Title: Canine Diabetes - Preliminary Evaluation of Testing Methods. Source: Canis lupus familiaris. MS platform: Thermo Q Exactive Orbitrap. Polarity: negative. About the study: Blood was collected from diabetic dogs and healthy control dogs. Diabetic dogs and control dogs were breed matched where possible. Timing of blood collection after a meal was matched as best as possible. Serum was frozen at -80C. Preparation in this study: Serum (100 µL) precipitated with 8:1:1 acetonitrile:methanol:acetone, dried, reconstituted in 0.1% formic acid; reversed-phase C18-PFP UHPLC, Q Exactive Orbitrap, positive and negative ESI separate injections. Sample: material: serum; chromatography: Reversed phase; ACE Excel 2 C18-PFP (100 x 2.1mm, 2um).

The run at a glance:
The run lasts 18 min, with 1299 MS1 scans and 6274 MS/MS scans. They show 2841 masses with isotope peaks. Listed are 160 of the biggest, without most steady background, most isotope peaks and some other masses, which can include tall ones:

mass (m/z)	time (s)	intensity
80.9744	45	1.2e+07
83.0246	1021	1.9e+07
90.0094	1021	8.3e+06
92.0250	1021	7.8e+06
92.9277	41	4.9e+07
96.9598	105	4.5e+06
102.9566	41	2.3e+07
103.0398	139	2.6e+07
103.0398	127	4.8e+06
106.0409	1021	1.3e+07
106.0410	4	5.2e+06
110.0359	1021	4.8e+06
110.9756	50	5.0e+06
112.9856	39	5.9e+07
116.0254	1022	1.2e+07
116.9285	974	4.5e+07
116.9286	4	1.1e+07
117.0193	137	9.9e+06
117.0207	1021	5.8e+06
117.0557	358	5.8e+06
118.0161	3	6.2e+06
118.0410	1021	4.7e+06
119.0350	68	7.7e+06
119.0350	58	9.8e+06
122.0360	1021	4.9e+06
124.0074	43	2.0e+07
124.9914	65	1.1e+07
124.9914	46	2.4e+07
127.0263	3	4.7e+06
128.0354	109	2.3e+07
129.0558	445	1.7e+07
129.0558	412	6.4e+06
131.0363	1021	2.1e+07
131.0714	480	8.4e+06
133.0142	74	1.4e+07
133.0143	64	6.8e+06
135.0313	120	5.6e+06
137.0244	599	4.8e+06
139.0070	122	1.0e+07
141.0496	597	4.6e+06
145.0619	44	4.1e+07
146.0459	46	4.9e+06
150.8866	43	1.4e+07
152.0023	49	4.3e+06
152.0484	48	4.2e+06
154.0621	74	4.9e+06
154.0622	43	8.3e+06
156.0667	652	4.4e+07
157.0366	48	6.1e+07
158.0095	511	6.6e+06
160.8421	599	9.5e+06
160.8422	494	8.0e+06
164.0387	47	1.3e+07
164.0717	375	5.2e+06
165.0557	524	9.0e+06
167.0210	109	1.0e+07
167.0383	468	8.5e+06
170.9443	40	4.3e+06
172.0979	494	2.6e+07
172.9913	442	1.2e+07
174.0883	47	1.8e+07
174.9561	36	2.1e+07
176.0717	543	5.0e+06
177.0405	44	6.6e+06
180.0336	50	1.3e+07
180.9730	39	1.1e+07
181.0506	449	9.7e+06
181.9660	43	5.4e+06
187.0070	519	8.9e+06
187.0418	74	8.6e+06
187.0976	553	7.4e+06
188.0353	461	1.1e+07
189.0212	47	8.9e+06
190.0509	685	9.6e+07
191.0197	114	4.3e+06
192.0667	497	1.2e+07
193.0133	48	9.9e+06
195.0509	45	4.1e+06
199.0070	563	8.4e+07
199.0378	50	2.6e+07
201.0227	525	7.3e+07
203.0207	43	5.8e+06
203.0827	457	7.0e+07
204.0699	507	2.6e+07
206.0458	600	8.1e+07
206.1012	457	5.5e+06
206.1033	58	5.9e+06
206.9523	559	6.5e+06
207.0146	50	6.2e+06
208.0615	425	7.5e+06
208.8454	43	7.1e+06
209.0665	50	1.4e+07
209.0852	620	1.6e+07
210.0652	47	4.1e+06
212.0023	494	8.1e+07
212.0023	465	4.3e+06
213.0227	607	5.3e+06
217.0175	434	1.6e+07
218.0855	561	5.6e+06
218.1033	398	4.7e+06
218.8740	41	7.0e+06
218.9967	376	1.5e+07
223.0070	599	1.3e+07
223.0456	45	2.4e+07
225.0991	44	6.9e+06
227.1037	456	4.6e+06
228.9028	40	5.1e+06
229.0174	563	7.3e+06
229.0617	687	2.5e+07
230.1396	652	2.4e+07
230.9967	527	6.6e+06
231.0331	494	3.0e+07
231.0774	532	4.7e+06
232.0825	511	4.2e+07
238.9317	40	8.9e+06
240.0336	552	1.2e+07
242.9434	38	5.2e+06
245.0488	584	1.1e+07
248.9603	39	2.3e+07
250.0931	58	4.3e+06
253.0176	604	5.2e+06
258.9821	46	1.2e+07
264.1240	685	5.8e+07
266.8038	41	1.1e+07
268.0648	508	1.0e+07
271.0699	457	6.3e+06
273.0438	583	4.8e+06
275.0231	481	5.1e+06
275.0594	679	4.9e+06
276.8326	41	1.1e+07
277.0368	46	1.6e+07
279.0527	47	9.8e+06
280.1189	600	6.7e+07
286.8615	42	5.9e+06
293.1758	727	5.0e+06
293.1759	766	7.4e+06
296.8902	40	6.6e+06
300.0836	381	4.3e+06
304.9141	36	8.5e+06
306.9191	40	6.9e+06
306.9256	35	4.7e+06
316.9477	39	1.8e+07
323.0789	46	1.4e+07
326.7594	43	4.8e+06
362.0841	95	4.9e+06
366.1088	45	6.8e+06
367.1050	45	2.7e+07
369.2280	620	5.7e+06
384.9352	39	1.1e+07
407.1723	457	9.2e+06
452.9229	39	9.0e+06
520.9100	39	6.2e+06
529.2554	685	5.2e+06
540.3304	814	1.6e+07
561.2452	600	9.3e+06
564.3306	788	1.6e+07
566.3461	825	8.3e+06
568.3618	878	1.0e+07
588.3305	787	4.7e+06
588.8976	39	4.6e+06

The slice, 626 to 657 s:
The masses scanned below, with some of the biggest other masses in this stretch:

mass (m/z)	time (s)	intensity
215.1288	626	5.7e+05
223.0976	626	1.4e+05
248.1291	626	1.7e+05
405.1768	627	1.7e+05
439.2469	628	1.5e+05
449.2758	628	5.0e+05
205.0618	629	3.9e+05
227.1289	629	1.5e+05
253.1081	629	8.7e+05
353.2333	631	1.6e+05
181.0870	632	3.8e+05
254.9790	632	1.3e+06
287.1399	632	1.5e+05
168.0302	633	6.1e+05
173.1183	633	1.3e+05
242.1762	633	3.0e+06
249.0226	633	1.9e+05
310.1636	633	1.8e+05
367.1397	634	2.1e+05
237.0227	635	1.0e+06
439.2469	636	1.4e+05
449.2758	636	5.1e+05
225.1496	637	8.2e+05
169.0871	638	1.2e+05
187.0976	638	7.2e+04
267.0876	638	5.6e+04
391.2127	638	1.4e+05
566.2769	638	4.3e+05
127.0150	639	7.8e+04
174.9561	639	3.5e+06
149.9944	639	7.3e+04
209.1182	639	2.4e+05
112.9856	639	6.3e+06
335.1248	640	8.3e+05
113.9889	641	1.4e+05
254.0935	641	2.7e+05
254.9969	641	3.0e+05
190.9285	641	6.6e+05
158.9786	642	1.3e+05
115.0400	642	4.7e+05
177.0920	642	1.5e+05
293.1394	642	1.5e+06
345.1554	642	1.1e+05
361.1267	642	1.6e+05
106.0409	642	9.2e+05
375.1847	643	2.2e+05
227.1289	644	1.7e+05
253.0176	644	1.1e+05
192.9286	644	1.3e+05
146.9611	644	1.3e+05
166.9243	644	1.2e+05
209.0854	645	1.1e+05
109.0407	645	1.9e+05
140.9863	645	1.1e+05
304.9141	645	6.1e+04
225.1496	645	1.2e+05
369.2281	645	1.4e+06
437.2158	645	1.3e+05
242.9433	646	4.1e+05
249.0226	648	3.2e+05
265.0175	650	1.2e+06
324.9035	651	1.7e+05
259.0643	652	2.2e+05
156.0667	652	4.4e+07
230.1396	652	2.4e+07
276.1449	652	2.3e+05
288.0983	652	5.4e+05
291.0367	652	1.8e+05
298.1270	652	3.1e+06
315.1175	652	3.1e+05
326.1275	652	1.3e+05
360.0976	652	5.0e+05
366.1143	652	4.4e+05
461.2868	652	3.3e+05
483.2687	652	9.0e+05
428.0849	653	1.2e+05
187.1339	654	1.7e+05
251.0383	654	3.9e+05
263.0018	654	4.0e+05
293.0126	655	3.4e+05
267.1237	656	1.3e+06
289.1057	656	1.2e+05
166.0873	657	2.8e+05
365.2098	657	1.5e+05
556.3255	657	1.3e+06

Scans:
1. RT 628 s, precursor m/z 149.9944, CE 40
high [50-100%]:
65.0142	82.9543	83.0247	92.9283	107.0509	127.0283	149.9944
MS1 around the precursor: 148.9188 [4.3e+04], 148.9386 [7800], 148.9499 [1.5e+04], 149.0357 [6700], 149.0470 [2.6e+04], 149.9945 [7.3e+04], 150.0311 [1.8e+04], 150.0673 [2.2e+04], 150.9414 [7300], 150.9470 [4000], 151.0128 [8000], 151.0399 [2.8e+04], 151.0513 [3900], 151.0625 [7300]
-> Likely inorganic or metal-containing ion. A better scan would help confirm this.

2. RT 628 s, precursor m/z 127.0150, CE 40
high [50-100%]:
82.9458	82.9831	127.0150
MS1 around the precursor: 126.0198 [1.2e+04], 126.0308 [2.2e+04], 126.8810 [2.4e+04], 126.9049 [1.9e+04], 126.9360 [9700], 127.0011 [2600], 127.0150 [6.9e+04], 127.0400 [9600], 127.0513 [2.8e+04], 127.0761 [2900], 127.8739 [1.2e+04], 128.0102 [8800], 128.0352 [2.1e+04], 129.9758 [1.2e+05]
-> Ion formula probably C4H3N2O3-. A better scan would help confirm this. The spectrum may be mixed.

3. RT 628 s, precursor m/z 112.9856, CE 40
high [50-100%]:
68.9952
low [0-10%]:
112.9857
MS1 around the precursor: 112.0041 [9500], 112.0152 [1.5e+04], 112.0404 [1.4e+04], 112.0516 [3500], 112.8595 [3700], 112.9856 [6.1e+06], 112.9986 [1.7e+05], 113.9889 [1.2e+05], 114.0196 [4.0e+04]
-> [M-H]- of C2HF3O2, probably Trifluoroacetic acid, O=C(O)C(F)(F)F. Likely class: Carboxylic acids and derivatives.
Peaks:
  68.9952 CF3-
  112.9857 C2F3O2- precursor
Ranked candidates for C2HF3O2 [M-H]-:
  0.81 Trifluoroacetic acid, O=C(O)C(F)(F)F
  0.19 none of these

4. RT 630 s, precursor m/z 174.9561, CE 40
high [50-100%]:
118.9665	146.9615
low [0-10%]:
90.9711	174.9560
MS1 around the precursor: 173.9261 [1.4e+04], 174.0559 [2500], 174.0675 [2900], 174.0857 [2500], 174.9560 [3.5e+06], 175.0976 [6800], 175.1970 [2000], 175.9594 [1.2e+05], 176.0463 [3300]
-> Probably not a sample metabolite as such: calcium adduct ion, CaC3H3O6-.

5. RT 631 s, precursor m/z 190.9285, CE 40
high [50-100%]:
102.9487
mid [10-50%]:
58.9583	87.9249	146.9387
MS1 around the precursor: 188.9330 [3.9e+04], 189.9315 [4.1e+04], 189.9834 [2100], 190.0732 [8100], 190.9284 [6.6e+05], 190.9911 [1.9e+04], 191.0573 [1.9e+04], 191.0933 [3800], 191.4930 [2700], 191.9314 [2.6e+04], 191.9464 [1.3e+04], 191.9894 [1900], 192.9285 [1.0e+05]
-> Likely inorganic or metal-containing ion.

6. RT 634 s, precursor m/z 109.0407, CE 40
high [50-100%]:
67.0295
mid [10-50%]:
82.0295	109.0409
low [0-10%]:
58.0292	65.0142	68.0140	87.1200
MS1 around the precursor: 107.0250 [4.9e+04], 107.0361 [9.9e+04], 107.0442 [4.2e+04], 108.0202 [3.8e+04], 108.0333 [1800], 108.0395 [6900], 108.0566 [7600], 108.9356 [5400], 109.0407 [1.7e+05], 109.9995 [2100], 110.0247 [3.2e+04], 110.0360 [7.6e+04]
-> Likely formula C5H6N2O ([M-H]-, ion C5H5N2O-).
Peaks:
  65.0142 C3HN2-
  67.0295 C3H3N2-
  68.0140 C3H2NO-
  82.0295 C4H4NO-
  109.0409 C5H5N2O- precursor
Ranked candidates for C5H6N2O [M-H]-:
  0.31 N-[(Z)-2-cyanoethenyl]acetamide, CC(=O)NC=CC#N
  0.12 N-(1-cyanoethenyl)acetamide, C=C(C#N)NC(C)=O
  0.04 1-Acetylimidazole, CC(=O)n1ccnc1
  0.53 none of these

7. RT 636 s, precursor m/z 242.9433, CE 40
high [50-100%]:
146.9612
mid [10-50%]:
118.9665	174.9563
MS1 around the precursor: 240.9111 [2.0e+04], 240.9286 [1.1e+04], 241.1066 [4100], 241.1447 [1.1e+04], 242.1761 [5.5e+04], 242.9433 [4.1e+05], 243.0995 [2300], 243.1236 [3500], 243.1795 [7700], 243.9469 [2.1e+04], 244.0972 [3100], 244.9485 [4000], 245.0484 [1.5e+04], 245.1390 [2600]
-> Likely inorganic or metal-containing ion.

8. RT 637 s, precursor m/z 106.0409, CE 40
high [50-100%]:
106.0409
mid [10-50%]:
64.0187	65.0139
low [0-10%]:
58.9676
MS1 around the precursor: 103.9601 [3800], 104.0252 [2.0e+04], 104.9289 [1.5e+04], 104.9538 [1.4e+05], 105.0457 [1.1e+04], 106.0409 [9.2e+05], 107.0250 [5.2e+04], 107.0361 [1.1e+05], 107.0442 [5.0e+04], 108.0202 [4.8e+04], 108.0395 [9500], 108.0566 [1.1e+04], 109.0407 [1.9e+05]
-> Likely formula C5H5N3 ([M-H]-, ion C5H4N3-).
Peaks:
  64.0187 C4H2N-
  65.0139 C3HN2-
  106.0409 C5H4N3- precursor

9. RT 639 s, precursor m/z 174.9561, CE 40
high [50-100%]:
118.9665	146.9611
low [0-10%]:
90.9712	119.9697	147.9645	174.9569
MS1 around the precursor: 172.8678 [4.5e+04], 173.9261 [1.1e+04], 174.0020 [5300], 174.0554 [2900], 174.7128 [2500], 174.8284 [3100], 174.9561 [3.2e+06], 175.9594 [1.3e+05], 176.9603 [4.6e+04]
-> Probably not a sample metabolite as such: calcium adduct ion, CaC3H3O6-.

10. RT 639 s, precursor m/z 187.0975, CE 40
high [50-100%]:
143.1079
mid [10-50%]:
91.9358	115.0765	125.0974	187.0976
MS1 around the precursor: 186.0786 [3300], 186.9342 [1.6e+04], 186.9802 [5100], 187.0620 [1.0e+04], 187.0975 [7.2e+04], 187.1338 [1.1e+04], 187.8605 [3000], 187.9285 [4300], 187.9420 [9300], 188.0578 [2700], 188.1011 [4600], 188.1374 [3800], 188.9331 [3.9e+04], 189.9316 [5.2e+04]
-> Likely formula C9H16O4 ([M-H]-, ion C9H15O4-).
Peaks:
  115.0765 C6H11O2-
  125.0974 C8H13O-
  143.1079 C8H15O2-
  187.0976 C9H15O4- precursor
Ranked candidates for C9H16O4 [M-H]-:
  0.06 2-(4-methylpentyl)propanedioic acid, CC(C)CCCC(C(=O)O)C(=O)O
  0.05 2,4-Dimethylpimelic acid, CC(CCC(=O)O)CC(C)C(=O)O
  0.04 2,2-dipropylpropanedioic acid, CCCC(CCC)(C(=O)O)C(=O)O
  0.85 none of these

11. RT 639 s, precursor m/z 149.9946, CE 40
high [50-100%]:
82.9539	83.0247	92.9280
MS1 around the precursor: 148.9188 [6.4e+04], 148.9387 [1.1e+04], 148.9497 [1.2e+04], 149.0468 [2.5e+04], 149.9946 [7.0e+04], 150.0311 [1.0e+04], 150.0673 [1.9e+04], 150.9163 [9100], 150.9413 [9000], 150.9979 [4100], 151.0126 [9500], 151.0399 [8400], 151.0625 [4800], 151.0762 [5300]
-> Likely inorganic or metal-containing ion.

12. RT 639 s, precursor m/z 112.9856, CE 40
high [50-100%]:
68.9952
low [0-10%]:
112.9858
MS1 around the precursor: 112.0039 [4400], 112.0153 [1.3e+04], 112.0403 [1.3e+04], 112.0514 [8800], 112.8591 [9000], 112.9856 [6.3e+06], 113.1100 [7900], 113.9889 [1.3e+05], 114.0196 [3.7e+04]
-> [M-H]- of C2HF3O2, probably Trifluoroacetic acid, O=C(O)C(F)(F)F. Likely class: Carboxylic acids and derivatives. A better scan would help confirm this.
Peaks:
  68.9952 CF3-
  112.9858 C2F3O2- precursor
Ranked candidates for C2HF3O2 [M-H]-:
  0.77 Trifluoroacetic acid, O=C(O)C(F)(F)F
  0.23 none of these

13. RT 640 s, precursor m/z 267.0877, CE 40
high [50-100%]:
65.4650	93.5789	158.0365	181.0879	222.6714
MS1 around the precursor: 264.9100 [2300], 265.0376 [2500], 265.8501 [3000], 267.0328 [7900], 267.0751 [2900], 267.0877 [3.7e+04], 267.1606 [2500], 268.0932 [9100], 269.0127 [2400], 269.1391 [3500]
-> Ion formula probably C13H15O6-. A better scan would help confirm this.
Peaks:
  158.0365 C10H6O2-•
  181.0879 C10H13O3-
Ranked candidates for C13H16O6 [M-H]-:
  0.23 3-(3,4-dimethoxyphenyl)pentanedioic acid, COc1ccc(C(CC(=O)O)CC(=O)O)cc1OC
  0.77 none of these

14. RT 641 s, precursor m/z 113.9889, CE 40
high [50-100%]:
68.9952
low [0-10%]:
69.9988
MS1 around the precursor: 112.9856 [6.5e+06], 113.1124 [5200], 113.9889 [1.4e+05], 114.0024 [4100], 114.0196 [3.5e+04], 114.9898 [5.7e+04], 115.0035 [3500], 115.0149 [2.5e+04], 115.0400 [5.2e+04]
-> [M-H]- of C2HF3O2, probably Trifluoroacetic acid, O=C(O)C(F)(F)F. Likely class: Carboxylic acids and derivatives. What was isolated is the M+1 isotope of that ion.

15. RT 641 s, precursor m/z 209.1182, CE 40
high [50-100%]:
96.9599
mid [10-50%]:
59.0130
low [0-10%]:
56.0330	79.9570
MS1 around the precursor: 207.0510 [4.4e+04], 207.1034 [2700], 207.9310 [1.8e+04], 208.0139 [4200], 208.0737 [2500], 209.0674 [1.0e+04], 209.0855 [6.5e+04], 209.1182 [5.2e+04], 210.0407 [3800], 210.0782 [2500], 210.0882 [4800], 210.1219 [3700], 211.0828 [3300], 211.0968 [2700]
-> Composition C12H17O3-; not identified further. Some main peaks are unassigned, so the spectrum may be mixed. The spectrum may be mixed.

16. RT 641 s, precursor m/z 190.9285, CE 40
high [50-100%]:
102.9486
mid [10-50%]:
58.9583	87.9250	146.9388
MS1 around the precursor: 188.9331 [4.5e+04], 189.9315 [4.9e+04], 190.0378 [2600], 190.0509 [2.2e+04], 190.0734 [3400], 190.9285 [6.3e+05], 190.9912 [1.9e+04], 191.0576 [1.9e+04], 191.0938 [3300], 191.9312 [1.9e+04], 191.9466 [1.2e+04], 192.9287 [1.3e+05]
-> Likely inorganic or metal-containing ion.

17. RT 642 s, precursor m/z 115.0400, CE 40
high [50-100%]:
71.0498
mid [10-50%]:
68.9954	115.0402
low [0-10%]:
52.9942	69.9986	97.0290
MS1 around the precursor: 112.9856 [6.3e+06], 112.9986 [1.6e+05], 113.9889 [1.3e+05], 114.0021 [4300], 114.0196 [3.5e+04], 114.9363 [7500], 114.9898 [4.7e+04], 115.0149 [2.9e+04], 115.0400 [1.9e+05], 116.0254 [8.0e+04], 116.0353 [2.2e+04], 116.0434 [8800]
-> [M-H]- of C5H8O3; best candidate, uncertain: Levulinic acid, CC(=O)CCC(=O)O.
Peaks:
  71.0498 C4H7O-
  97.0290 C5H5O2-
  115.0402 C5H7O3- precursor
Ranked candidates for C5H8O3 [M-H]-:
  0.50 Levulinic acid, CC(=O)CCC(=O)O
  0.08 5-oxopentanoate, O=CCCCC(=O)O
  0.42 none of these

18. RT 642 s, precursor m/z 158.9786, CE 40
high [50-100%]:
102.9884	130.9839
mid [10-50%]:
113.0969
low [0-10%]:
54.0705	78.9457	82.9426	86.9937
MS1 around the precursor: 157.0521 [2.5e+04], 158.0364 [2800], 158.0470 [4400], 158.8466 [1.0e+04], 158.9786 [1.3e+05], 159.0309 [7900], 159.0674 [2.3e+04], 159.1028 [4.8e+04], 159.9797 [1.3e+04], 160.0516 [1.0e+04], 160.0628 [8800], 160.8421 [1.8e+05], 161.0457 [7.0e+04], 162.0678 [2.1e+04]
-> Probably not a sample metabolite as such: magnesium adduct ion, MgC3H3O6-.

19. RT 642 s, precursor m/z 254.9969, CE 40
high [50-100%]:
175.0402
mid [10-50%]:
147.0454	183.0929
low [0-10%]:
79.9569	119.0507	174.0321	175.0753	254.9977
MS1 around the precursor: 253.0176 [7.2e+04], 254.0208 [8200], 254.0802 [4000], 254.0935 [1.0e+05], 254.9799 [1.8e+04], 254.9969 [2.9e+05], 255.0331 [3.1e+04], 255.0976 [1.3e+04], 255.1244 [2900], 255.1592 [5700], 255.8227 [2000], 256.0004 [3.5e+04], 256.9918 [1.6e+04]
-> Likely formula C10H8O6S ([M-H]-, ion C10H7O6S-).
Peaks:
  119.0507 C8H7O-
  147.0454 C9H7O2-
  175.0402 C10H7O3-
  254.9977 C10H7O6S- precursor
Ranked candidates for C10H8O6S [M-H]-:
  0.34 4-Methylumbelliferone sulfate, Cc1cc(=O)oc2cc(OS(=O)(=O)O)ccc12
  0.03 (3-methyl-2-oxochromen-7-yl) hydrogen sulfate, Cc1cc2ccc(OS(=O)(=O)O)cc2oc1=O (in silico)
  0.63 none of these

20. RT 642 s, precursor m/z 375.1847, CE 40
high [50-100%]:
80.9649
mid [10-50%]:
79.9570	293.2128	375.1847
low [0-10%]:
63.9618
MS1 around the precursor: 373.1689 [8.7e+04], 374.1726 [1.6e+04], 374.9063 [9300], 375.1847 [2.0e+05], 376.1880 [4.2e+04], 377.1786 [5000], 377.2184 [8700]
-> Candidate ion formulas, none certain: C18H31O6S-, score 0.46.

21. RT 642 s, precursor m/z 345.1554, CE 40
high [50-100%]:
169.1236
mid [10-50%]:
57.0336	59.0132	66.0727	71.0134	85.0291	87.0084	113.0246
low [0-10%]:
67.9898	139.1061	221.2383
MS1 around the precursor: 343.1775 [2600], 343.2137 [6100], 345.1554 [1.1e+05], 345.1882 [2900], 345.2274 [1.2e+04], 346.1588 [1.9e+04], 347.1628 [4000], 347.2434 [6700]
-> Likely formula C16H26O8 ([M-H]-, ion C16H25O8-).
Peaks:
  57.0336 C3H5O-
  59.0132 C2H3O2-
  71.0134 C3H3O2-
  85.0291 C4H5O2-
  87.0084 C3H3O3-
  113.0246 C5H5O3-
  169.1236 C10H17O2-

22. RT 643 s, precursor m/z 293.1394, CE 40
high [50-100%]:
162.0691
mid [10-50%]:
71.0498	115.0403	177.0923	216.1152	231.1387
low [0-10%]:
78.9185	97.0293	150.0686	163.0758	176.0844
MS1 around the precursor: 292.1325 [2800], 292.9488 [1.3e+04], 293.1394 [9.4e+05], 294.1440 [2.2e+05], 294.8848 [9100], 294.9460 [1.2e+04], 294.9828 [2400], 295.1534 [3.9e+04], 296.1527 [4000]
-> Composition C16H21O5-; not identified further.
Peaks:
  71.0498 C4H7O-
  115.0403 C5H7O3-
  162.0691 C10H10O2-•
  163.0758 C10H11O2-
  177.0923 C11H13O2-
  216.1152 C14H16O2-•
  231.1387 C15H19O2-

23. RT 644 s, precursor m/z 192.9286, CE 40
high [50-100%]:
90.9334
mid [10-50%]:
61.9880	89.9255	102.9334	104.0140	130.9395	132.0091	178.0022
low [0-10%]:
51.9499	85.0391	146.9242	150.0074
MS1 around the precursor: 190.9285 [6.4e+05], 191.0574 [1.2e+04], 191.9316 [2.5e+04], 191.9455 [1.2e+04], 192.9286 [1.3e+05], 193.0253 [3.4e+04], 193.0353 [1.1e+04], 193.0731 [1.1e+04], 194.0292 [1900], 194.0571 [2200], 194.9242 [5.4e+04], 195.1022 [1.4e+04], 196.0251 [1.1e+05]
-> Likely inorganic or metal-containing ion.

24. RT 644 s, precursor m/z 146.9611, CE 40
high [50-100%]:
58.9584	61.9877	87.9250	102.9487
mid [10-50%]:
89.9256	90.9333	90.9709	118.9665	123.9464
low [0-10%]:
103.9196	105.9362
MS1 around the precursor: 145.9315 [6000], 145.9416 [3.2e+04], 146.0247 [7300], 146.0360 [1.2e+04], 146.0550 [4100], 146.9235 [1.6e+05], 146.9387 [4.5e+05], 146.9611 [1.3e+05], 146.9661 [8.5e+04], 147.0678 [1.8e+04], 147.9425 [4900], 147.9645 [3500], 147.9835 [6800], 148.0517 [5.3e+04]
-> Likely inorganic or metal-containing ion. The spectrum may be mixed.

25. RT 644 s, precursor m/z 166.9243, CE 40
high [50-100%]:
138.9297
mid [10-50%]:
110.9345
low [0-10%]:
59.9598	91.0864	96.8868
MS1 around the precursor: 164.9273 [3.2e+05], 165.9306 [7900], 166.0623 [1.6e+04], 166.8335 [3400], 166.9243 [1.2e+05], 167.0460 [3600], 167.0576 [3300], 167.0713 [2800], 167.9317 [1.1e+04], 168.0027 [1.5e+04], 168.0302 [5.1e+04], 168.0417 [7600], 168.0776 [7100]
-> Likely inorganic or metal-containing ion. A better scan would help confirm this.

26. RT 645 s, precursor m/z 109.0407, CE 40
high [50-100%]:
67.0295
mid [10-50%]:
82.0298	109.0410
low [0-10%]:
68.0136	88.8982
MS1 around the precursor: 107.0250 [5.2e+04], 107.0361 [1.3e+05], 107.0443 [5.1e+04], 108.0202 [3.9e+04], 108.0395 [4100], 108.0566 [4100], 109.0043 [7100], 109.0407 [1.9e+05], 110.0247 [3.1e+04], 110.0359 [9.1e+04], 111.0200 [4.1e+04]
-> Likely formula C5H6N2O ([M-H]-, ion C5H5N2O-).
Peaks:
  67.0295 C3H3N2-
  68.0136 C3H2NO-
  82.0298 C4H4NO-
  109.0410 C5H5N2O- precursor
Ranked candidates for C5H6N2O [M-H]-:
  0.43 N-[(Z)-2-cyanoethenyl]acetamide, CC(=O)NC=CC#N
  0.08 N-(1-cyanoethenyl)acetamide, C=C(C#N)NC(C)=O
  0.49 none of these

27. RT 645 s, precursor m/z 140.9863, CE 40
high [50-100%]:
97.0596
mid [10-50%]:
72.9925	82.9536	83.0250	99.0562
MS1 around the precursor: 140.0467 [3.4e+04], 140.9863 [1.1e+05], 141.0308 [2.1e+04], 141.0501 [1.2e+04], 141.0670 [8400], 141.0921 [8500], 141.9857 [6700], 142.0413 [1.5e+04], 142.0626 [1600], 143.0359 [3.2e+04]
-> No annotation.

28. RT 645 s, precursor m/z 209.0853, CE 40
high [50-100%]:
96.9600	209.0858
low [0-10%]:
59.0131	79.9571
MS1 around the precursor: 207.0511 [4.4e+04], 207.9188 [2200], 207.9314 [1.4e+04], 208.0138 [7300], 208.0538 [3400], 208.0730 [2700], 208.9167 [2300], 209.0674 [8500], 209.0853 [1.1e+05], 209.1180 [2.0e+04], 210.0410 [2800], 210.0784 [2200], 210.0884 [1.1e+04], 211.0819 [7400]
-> Likely formula C8H18O4S ([M-H]-, ion C8H17O4S-). Likely class: Organic sulfuric acids and derivatives.
Peaks:
  59.0131 C2H3O2-
  96.9600 HO4S-
  209.0858 C8H17O4S- precursor

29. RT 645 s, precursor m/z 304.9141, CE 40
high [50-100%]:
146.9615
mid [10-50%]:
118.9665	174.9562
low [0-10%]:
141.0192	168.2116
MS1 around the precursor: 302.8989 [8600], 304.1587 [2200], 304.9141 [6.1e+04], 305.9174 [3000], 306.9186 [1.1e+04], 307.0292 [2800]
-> Likely inorganic or metal-containing ion. A better scan would help confirm this.

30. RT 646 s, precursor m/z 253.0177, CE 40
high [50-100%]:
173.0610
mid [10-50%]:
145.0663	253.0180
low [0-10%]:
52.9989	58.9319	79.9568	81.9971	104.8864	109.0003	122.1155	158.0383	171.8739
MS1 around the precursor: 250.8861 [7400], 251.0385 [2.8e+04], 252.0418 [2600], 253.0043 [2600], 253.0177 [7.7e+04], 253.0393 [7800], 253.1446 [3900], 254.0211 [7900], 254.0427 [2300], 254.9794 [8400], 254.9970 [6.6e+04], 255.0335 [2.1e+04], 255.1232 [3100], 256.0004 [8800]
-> Candidate ion formulas, none certain: C11H9O5S-, score 0.84. Top candidate: [M-H]- of C11H10O5S. Under C11H9O5S-: peaks explained: 173.0610 C11H9O2-, 145.0663 C10H9O-. Losses from the precursor: SO3 to 173.0610.

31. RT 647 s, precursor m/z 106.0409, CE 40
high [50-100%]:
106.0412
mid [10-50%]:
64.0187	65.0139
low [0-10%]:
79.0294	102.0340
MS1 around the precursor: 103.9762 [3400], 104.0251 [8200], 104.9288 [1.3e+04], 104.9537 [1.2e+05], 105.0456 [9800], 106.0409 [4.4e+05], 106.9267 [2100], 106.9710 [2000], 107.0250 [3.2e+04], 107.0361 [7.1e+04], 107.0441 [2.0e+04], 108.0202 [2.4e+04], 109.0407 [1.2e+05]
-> Likely formula C5H5N3 ([M-H]-, ion C5H4N3-).
Peaks:
  64.0187 C4H2N-
  65.0139 C3HN2-
  79.0294 C4H3N2-
  106.0412 C5H4N3- precursor
Ranked candidates for C5H5N3 [M-H]-:
  0.06 2-(1-aminoethylidene)propanedinitrile, CC(N)=C(C#N)C#N
  0.05 CC(CC#N)=NC#N (in silico)
  0.89 none of these

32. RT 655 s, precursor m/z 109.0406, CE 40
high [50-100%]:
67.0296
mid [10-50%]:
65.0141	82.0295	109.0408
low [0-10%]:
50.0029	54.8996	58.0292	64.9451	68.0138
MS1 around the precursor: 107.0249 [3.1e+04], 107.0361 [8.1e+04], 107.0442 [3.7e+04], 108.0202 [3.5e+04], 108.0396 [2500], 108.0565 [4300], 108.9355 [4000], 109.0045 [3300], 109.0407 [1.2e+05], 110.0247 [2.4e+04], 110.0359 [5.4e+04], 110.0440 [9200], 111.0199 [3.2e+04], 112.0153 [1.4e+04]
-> Likely formula C5H6N2O ([M-H]-, ion C5H5N2O-).
Peaks:
  50.0029 C3N-
  65.0141 C3HN2-
  67.0296 C3H3N2-
  68.0138 C3H2NO-
  82.0295 C4H4NO-
  109.0408 C5H5N2O- precursor
Ranked candidates for C5H6N2O [M-H]-:
  0.30 N-[(Z)-2-cyanoethenyl]acetamide, CC(=O)NC=CC#N
  0.12 N-(1-cyanoethenyl)acetamide, C=C(C#N)NC(C)=O
  0.04 1-Acetylimidazole, CC(=O)n1ccnc1
  0.54 none of these

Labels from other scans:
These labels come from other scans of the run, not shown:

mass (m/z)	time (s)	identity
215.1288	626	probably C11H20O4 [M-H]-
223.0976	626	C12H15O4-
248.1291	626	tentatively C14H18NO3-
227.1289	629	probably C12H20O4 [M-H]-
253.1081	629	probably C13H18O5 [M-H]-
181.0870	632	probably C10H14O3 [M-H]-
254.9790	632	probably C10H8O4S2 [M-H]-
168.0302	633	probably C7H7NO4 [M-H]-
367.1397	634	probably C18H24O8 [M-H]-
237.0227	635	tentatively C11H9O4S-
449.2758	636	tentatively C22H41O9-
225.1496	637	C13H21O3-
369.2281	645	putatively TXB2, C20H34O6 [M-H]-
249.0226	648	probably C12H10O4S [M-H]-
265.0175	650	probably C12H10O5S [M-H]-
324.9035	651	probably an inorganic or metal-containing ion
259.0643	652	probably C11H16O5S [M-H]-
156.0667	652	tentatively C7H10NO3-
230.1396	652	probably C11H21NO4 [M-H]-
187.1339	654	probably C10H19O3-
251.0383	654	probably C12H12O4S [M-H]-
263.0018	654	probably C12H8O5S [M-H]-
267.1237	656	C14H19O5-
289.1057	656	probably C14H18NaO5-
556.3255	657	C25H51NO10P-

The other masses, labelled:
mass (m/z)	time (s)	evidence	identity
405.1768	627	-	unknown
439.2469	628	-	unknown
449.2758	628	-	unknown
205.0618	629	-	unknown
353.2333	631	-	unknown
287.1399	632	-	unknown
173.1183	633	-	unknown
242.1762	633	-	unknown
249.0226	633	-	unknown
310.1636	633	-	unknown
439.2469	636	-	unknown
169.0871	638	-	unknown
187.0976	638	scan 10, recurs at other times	probably C9H16O4 [M-H]- (perhaps background, or a peak's tail)
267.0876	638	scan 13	tentatively C13H15O6-
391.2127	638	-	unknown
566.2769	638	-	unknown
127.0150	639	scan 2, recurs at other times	tentatively C4H3N2O3- (the spectrum may be mixed) (perhaps background, or a peak's tail)
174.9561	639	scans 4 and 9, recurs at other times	probably a calcium adduct ion (perhaps background, or a peak's tail)
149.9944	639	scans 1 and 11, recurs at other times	probably an inorganic or metal-containing ion (perhaps background, or a peak's tail)
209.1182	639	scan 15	probably C12H17O3- (the spectrum may be mixed)
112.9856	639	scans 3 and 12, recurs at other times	likely Trifluoroacetic acid, C2HF3O2 [M-H]-, usually a lab contaminant (perhaps background, or a peak's tail)
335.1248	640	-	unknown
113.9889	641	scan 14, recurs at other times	perhaps an isotope peak of C2F3O2- (perhaps background, or a peak's tail)
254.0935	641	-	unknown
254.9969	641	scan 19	probably C10H8O6S [M-H]-
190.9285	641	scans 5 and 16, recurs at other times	probably an inorganic or metal-containing ion (perhaps background, or a peak's tail)
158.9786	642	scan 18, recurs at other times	probably a magnesium adduct ion (perhaps background, or a peak's tail)
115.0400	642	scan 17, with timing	tentatively Levulinic acid, C5H8O3 [M-H]-, though it may just be an in-source fragment of the molecule that gives 293.1394 (C16H21O5-)
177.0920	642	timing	probably an in-source fragment of the molecule that gives 293.1394 (C16H21O5-)
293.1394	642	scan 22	C16H21O5-
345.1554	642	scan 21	probably C16H26O8 [M-H]-
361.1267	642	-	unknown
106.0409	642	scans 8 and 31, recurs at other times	probably C5H5N3 [M-H]- (perhaps background, or a peak's tail)
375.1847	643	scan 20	unknown
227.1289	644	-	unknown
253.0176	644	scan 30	unknown
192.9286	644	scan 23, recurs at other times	probably an inorganic or metal-containing ion (perhaps background, or a peak's tail)
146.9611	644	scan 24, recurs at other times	probably an inorganic or metal-containing ion (perhaps background, or a peak's tail)
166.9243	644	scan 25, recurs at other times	probably an inorganic or metal-containing ion (perhaps background, or a peak's tail)
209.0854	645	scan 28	probably C8H18O4S [M-H]-
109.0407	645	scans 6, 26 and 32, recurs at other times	probably C5H6N2O [M-H]- (perhaps background, or a peak's tail)
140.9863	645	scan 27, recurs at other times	unknown (perhaps background, or a peak's tail)
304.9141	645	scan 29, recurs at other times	probably an inorganic or metal-containing ion (perhaps background, or a peak's tail)
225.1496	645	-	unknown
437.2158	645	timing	probably [M-H+HCOONa]- of the molecule that gives 369.2281 (putatively TXB2)
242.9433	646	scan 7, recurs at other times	probably an inorganic or metal-containing ion (perhaps background, or a peak's tail)
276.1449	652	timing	probably [M+HCOO]- of the molecule that gives 230.1396 (C11H21NO4)
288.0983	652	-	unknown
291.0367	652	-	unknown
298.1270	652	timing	probably [M-H+HCOONa]- of the molecule that gives 230.1396 (C11H21NO4)
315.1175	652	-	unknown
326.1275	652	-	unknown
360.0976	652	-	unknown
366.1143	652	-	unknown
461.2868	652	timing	probably [2M-H]- of the molecule that gives 230.1396 (C11H21NO4)
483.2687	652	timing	probably [2M+Na-2H]- of the molecule that gives 230.1396 (C11H21NO4)
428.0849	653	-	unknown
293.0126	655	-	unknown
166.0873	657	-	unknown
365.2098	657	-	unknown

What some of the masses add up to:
- At 645 s, 2 masses probably come from one molecule, putatively TXB2 (C20H34O6): 369.2281 [M-H]- and 437.2158 [M-H+HCOONa]-.
- At 652 s, 5 masses probably come from one molecule, C11H21NO4: 230.1396 [M-H]-, 276.1449 [M+HCOO]-, 298.1270 [M-H+HCOONa]-, 461.2868 [2M-H]- and 483.2687 [2M+Na-2H]-.